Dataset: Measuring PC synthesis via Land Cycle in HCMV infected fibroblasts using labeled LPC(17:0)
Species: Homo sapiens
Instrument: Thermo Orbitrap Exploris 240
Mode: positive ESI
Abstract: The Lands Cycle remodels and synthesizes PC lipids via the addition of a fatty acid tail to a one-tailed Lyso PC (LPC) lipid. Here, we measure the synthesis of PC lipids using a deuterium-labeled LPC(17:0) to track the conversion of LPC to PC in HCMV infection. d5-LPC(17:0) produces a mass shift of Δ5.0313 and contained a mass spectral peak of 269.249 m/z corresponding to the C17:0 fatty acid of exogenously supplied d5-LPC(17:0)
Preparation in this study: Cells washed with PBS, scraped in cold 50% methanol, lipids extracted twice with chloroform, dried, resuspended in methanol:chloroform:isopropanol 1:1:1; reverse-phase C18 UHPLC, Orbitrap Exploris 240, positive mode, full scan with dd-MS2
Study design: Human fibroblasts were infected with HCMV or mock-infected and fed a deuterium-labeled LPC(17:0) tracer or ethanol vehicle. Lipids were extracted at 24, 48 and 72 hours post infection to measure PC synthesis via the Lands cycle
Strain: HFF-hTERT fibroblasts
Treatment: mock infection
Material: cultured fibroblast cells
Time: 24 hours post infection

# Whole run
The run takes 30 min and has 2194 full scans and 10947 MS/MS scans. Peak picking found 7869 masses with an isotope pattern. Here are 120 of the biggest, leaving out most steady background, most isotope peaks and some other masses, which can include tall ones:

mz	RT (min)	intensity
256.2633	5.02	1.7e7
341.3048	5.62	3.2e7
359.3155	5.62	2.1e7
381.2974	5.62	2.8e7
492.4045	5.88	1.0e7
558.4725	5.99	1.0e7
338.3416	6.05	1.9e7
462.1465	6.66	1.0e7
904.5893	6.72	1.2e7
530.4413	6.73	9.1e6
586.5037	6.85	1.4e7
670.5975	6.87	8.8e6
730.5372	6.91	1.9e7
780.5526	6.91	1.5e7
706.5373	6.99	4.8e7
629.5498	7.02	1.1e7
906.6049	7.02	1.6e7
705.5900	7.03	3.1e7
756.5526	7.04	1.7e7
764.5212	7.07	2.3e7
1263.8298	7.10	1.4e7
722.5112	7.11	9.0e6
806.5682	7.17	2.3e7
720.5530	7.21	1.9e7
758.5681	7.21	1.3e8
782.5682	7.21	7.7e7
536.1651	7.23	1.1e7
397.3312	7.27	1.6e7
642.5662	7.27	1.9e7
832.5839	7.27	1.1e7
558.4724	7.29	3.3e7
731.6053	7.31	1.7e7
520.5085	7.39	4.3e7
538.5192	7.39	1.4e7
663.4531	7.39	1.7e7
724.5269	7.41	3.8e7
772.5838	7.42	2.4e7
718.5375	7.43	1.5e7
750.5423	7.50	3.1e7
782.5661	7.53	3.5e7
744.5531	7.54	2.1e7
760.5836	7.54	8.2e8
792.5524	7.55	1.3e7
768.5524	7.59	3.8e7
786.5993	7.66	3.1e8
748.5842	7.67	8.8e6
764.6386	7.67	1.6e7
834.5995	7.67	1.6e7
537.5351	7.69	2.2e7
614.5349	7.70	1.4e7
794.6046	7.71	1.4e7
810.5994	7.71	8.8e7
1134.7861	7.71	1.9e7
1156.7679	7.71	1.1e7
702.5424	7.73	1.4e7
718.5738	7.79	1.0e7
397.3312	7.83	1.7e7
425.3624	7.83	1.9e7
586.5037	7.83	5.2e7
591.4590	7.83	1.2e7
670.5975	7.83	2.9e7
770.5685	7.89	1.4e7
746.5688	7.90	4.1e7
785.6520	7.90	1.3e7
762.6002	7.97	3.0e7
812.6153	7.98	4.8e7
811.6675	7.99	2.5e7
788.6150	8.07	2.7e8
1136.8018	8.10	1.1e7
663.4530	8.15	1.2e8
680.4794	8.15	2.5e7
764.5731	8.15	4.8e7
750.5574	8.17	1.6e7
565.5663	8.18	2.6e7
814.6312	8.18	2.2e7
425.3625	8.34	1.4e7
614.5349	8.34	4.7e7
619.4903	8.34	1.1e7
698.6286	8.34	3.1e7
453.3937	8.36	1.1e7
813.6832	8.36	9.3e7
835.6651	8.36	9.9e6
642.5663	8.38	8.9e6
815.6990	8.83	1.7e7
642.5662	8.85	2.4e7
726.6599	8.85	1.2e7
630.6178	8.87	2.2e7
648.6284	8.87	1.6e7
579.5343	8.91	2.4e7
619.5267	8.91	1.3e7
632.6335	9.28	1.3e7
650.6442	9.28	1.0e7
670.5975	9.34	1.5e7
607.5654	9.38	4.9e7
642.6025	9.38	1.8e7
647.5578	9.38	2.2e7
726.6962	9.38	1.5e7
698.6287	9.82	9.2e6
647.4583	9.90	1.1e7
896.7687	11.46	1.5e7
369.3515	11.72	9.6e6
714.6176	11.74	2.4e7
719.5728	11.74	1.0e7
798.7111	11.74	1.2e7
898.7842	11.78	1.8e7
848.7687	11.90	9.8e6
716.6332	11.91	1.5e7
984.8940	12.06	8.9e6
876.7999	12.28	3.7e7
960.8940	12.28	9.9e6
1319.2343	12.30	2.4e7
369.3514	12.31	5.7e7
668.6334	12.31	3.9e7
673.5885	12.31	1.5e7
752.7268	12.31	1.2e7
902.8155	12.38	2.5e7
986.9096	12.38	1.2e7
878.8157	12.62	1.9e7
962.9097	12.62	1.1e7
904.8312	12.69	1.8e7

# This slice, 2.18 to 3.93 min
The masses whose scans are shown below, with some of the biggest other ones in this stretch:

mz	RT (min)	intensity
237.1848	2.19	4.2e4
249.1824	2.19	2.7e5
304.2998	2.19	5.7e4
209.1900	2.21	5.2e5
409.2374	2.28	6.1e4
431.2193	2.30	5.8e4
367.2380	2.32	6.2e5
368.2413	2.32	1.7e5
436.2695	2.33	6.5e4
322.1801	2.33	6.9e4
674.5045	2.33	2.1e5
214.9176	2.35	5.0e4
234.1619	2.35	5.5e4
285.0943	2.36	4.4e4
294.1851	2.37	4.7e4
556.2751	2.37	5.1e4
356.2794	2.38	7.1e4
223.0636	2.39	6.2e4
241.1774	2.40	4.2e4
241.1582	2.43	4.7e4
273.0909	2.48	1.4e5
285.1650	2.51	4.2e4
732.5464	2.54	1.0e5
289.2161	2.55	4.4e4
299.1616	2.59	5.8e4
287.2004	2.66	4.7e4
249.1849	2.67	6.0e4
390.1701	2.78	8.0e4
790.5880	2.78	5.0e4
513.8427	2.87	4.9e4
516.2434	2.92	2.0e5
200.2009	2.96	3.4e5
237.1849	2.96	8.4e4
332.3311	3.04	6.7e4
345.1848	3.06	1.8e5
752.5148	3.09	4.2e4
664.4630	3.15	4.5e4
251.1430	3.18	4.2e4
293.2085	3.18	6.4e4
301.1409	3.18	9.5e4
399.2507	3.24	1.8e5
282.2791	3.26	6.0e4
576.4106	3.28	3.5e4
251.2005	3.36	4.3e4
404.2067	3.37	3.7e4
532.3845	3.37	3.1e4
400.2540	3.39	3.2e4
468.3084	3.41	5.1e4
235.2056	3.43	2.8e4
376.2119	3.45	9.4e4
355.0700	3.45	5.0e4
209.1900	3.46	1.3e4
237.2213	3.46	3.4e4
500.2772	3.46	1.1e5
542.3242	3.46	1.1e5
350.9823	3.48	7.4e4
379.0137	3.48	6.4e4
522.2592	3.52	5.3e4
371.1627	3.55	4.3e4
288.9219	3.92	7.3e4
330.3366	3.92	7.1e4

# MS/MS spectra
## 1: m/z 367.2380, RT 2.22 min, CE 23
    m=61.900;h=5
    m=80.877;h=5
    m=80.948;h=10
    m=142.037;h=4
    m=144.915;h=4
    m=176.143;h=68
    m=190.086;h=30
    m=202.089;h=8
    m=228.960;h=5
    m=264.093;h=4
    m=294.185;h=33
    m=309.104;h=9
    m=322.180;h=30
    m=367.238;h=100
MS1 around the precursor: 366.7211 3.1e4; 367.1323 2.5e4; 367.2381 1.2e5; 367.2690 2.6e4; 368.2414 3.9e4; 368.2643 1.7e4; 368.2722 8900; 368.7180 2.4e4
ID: C23H30N2O2, seen as [M+H]+; assigned to 2-Benzyl-2-dimethylamino-1-(4-morpholinophenyl)-1-butanone, CCC(Cc1ccccc1)(C(=O)c1ccc(N2CCOCC2)cc1)N(C)C. Estimated probability 0.91. Likely class: Oxazinanes.
Fragment ions: 367.238: C23H31N2O2+ (precursor); 322.180: C21H24NO2+ (C2H7N lost); 294.185: C20H24NO+ (C3H7NO lost); 190.086: C11H12NO2+ (piece *C(=O)c1ccc(N2CCOCC2)cc1); 176.143: C12H18N+ (piece *C(CC)(Cc1ccccc1)N(C)C)
Chance of each structure for C23H30N2O2 [M+H]+: 2-Benzyl-2-dimethylamino-1-(4-morpholinophenyl)-1-butanone, CCC(Cc1ccccc1)(C(=O)c1ccc(N2CCOCC2)cc1)N(C)C 0.91; something else 0.09

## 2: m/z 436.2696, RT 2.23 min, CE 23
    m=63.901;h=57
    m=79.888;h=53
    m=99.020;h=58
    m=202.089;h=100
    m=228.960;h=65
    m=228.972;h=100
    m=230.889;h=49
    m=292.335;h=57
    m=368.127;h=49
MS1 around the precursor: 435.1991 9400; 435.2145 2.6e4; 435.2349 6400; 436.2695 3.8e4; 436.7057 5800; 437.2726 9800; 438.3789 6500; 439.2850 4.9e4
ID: Best ion formula, uncertain: C24H38NO6+. Another ion of the same compound would help confirm this. Much of the strong signal is not assigned to this ion.

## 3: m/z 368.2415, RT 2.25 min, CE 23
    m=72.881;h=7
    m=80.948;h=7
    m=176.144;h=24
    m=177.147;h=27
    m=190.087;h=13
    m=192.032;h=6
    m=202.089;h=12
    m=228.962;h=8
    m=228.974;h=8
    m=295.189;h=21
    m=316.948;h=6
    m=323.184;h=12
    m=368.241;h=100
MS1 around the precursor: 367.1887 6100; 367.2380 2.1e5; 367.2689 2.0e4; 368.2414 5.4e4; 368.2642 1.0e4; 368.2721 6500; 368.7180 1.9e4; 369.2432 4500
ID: The ion is C23H31N2O2+. The selected precursor is its M+1 isotope peak.

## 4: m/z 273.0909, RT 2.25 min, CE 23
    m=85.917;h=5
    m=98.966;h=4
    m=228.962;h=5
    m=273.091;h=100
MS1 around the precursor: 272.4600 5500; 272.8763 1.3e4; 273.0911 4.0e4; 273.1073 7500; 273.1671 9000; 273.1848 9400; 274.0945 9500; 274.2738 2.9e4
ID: Best ion formula, uncertain: C19H13O2+. This scan alone may not settle the call. The spectrum may be mixed.

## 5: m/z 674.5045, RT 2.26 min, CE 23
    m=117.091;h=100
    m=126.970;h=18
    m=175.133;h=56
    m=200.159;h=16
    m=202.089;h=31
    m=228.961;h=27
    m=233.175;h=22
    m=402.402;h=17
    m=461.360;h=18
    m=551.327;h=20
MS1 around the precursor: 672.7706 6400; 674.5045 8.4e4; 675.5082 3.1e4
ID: [M+NH4]+ of C33H68O12; a weak lead is PPG (11), CC(O)COC(C)COC(C)COC(C)COC(C)COC(C)COC(C)COC(C)COC(C)COC(C)COC(C)CO or something close to it. This scan alone may not settle the call. Estimated probability 0.57.
Fragment ions: 233.175: C12H25O4+; 175.133: C9H19O3+; 117.091: C6H13O2+
Chance of each structure for C33H68O12 [M+NH4]+: PPG (11), CC(O)COC(C)COC(C)COC(C)COC(C)COC(C)COC(C)COC(C)COC(C)COC(C)COC(C)CO 0.32; something else 0.68

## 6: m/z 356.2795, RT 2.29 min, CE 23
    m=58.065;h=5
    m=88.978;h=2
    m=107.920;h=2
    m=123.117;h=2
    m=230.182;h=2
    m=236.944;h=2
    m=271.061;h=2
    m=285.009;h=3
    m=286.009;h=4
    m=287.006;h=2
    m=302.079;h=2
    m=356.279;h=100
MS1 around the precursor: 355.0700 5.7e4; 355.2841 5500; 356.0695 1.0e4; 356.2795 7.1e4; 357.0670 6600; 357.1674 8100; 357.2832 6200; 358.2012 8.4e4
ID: Best ion formula, uncertain: C20H38NO4+.

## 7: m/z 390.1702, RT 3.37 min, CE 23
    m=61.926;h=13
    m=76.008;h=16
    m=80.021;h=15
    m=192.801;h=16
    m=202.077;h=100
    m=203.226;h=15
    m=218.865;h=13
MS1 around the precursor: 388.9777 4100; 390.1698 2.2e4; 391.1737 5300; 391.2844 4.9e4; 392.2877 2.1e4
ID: Tentative formulas, best first: C24H24NO4+ 0.09.

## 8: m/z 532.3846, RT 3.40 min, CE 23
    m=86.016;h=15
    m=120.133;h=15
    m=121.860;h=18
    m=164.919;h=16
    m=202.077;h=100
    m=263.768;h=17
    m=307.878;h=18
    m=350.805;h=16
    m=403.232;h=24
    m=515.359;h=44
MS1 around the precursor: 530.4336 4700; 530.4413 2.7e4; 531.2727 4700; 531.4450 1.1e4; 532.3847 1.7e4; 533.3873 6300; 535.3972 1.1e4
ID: [M+NH4]+ of C28H50O8; best candidate, uncertain: CC(C)(C)CC(C)(C)c1ccc(OCCOCCOCCOCCOCCOCCOCCO)cc1. This scan alone may not settle the call. Estimated probability 0.68.
Fragment ions: 515.359: C28H51O8+ (NH3 lost); 403.232: C20H35O8+; 202.077: C16H10+•
Chance of each structure for C28H50O8 [M+NH4]+: CC(C)(C)CC(C)(C)c1ccc(OCCOCCOCCOCCOCCOCCOCCO)cc1 0.68; CCCCCC(C)(C)c1ccc(OCCOCCOCCOCCOCCOCCOCCO)cc1 0.03; something else 0.29

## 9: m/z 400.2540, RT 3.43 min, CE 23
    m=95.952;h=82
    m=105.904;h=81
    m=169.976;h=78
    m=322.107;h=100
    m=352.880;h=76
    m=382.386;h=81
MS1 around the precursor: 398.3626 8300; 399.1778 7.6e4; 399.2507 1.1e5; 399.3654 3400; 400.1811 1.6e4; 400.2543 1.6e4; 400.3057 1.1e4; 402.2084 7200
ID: Best ion formula, uncertain: C18H40O7P+. The selected precursor is its M+1 isotope peak. The spectrum may be mixed.

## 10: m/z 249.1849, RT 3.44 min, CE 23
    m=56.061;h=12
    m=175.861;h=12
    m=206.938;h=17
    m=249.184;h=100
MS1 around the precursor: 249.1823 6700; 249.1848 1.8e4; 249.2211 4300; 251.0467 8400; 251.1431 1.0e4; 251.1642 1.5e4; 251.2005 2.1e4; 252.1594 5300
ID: Best ion formula, uncertain: C16H25O2+. May be an in-source fragment.

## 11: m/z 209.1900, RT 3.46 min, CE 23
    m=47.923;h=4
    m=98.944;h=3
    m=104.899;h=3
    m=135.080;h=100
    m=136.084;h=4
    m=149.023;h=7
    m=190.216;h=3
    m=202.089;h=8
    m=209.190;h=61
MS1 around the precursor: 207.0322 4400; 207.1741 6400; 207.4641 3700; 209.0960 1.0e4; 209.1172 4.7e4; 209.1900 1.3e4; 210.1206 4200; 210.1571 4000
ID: Best ion formula, uncertain: C14H25O+. This scan alone may not settle the call. The spectrum may be mixed.

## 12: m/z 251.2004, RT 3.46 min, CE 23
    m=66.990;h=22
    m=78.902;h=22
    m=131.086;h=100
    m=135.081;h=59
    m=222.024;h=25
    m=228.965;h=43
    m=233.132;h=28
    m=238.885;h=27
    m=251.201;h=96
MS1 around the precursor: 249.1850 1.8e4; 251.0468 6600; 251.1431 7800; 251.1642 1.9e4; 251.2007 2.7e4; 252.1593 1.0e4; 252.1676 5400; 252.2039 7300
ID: Best ion formula, uncertain: C16H27O2+. The spectrum may be mixed.

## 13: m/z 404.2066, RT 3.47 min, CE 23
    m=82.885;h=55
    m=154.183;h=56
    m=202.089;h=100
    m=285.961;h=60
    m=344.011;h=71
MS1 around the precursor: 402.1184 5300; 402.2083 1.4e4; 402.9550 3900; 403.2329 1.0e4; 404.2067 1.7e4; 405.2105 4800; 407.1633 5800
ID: Best ion formula, uncertain: C22H30NO6+. Much of the strong signal is not assigned to this ion.

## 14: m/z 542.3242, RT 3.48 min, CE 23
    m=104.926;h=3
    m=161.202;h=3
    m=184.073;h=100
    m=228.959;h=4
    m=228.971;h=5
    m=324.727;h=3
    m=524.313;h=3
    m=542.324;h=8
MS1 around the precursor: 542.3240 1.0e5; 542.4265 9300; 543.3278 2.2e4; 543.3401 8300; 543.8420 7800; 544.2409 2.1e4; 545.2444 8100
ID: Best ion formula, uncertain: C28H49NO7P+. Estimated probability 0.60.
Fragment ions: 542.324: C28H49NO7P+ (precursor); 184.073: C5H15NO4P+

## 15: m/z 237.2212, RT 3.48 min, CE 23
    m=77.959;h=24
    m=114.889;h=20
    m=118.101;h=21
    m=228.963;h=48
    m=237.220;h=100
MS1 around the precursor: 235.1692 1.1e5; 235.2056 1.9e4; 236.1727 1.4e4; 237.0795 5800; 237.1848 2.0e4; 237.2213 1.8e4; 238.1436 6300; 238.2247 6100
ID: Best ion formula, uncertain: C16H29O+. The spectrum may be mixed.

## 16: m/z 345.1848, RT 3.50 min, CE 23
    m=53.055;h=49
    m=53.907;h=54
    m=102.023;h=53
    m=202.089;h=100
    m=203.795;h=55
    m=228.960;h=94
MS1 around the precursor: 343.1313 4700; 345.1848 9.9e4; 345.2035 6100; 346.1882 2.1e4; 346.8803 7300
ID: The ion is C24H25O2+. This scan alone may not settle the call. Much of the strong signal is not assigned to this ion.

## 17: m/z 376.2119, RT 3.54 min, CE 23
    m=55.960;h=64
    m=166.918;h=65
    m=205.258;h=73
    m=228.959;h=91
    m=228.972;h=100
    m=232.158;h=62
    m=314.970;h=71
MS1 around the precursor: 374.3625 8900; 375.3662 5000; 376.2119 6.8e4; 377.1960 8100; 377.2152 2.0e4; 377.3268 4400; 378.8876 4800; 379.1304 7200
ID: Best ion formula, uncertain: C21H30NO5+. Much of the strong signal is not assigned to this ion.

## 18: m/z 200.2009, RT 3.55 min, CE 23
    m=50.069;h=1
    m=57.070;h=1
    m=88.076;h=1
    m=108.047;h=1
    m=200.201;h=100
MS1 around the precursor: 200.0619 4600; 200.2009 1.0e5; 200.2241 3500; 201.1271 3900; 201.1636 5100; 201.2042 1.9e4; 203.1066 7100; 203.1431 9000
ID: Likely formula C12H25NO ([M+H]+, ion C12H26NO+). Estimated probability 0.78.
Fragment ions: 200.201: C12H26NO+ (precursor); 88.076: C4H10NO+; 57.070: C4H9+
Chance of each structure for C12H25NO [M+H]+: Dodecanamide, CCCCCCCCCCCC(N)=O 0.41; something else 0.59

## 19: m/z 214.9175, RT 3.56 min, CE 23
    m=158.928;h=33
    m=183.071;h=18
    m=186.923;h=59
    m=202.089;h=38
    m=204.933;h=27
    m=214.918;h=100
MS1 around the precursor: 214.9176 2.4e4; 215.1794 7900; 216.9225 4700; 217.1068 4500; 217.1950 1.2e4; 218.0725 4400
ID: Best ion formula, uncertain: C5HClNaO4S+. This scan alone may not settle the call. Estimated probability 0.83.
Fragment ions: 214.918: C5HClNaO4S+ (precursor); 186.923: C4HClNaO3S+ (CO lost); 158.928: C3HClNaO2S+ (C2O2 lost)

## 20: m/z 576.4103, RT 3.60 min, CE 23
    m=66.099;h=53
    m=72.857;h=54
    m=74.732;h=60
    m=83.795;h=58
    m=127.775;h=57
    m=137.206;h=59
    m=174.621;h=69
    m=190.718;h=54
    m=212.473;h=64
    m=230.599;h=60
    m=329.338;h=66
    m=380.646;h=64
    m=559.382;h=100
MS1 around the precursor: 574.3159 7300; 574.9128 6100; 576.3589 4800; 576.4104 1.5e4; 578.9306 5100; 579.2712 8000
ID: The ion is C30H58NO9+. This scan alone may not settle the call. Much of the strong signal is not assigned to this ion.

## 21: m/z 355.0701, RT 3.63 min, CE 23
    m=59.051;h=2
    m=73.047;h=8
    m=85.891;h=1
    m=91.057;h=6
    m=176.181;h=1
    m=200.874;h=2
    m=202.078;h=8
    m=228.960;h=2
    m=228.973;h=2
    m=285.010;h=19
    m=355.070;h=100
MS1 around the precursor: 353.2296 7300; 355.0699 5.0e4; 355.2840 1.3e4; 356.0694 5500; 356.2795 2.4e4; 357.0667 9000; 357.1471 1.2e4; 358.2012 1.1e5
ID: Likely siloxane background ion. Estimated probability 0.95.

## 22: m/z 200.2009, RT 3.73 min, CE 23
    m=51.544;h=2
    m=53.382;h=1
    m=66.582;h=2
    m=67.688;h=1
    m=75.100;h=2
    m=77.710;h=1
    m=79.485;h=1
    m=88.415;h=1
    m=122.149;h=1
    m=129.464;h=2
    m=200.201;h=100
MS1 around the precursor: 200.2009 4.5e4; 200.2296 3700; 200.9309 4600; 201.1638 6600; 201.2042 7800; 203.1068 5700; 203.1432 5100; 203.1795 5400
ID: Best ion formula, uncertain: C12H26NO+. This scan alone may not settle the call.

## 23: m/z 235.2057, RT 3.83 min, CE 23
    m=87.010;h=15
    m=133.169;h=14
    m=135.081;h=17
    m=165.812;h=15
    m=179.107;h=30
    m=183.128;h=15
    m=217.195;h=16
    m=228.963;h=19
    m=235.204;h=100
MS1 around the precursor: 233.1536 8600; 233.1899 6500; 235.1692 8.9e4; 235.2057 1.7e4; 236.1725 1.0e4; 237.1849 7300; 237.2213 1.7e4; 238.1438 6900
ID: Best ion formula, uncertain: C16H27O+. This scan alone may not settle the call. The spectrum may be mixed.

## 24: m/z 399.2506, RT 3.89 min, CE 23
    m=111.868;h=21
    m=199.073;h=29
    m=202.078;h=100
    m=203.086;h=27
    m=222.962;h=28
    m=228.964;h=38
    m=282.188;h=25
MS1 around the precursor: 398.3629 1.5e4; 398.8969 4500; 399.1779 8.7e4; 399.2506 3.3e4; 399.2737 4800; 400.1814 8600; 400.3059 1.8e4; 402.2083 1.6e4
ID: Best ion formula, uncertain: C18H40O7P+. The spectrum may be mixed.

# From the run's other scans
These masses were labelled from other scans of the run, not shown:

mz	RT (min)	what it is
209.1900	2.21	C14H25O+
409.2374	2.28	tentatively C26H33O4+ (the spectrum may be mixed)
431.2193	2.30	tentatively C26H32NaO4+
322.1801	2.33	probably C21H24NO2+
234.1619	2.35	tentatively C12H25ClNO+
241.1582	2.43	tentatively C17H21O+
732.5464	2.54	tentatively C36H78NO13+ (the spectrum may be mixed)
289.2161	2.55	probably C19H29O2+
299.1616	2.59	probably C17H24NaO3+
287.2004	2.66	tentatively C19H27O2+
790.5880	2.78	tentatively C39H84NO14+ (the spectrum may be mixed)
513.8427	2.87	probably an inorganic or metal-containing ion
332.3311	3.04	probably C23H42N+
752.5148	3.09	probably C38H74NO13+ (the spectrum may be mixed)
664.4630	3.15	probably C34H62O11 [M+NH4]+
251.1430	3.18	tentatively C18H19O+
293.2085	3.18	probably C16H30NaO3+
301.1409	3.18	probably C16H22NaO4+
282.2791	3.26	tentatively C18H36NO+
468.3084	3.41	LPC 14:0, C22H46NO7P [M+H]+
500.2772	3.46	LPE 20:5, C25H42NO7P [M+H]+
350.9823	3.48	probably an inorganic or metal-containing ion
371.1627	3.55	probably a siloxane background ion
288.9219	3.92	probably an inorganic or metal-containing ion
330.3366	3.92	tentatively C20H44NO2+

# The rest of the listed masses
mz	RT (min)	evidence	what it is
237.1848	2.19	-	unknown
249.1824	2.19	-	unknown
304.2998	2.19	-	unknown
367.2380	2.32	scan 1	2-Benzyl-2-dimethylamino-1-(4-morpholinophenyl)-1-butanone, C23H30N2O2 [M+H]+, usually a lab contaminant
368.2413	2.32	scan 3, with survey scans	probably an isotope peak of 367.2380
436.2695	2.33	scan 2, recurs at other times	tentatively C24H38NO6+ (the spectrum may be mixed) (perhaps background, or a peak's tail)
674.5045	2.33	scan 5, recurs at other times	tentatively PPG (11) or an isomer, C33H68O12 [M+NH4]+, usually a lab contaminant (perhaps background, or a peak's tail)
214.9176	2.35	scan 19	tentatively C5HClNaO4S+
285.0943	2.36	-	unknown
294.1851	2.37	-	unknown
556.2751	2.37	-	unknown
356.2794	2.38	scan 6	tentatively C20H38NO4+
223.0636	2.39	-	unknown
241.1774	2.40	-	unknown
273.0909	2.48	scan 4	tentatively C19H13O2+ (the spectrum may be mixed)
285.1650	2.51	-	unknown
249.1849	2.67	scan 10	tentatively C16H25O2+
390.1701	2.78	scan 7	unknown
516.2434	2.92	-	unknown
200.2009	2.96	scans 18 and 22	probably C12H25NO [M+H]+
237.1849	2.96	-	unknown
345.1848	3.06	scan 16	probably C24H25O2+ (the spectrum may be mixed)
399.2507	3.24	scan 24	tentatively C18H40O7P+ (the spectrum may be mixed)
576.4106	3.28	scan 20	probably C30H58NO9+ (the spectrum may be mixed)
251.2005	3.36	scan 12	tentatively C16H27O2+ (the spectrum may be mixed)
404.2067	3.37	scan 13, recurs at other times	tentatively C22H30NO6+ (the spectrum may be mixed) (perhaps background, or a peak's tail)
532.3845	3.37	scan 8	tentatively CC(C)(C)CC(C)(C)c1ccc(OCCOCCOCCOCCOCCOCCOCCO)cc1, C28H50O8 [M+NH4]+, usually a lab contaminant
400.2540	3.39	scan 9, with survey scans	probably an isotope peak of 399.2507
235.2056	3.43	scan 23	tentatively C16H27O+ (the spectrum may be mixed)
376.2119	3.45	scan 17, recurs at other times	tentatively C21H30NO5+ (the spectrum may be mixed) (perhaps background, or a peak's tail)
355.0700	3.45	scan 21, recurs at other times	probably a siloxane background ion (perhaps background, or a peak's tail)
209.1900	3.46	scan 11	tentatively C14H25O+ (the spectrum may be mixed)
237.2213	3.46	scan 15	tentatively C16H29O+ (the spectrum may be mixed)
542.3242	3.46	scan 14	tentatively C28H49NO7P+
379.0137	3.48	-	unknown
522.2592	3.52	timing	probably [M+Na]+ of the molecule that gives 500.2772 (LPE 20:5)

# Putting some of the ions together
- At 3.46 min, 2 masses probably come from one molecule, LPE 20:5 (C25H42NO7P): 500.2772 [M+H]+ and 522.2592 [M+Na]+.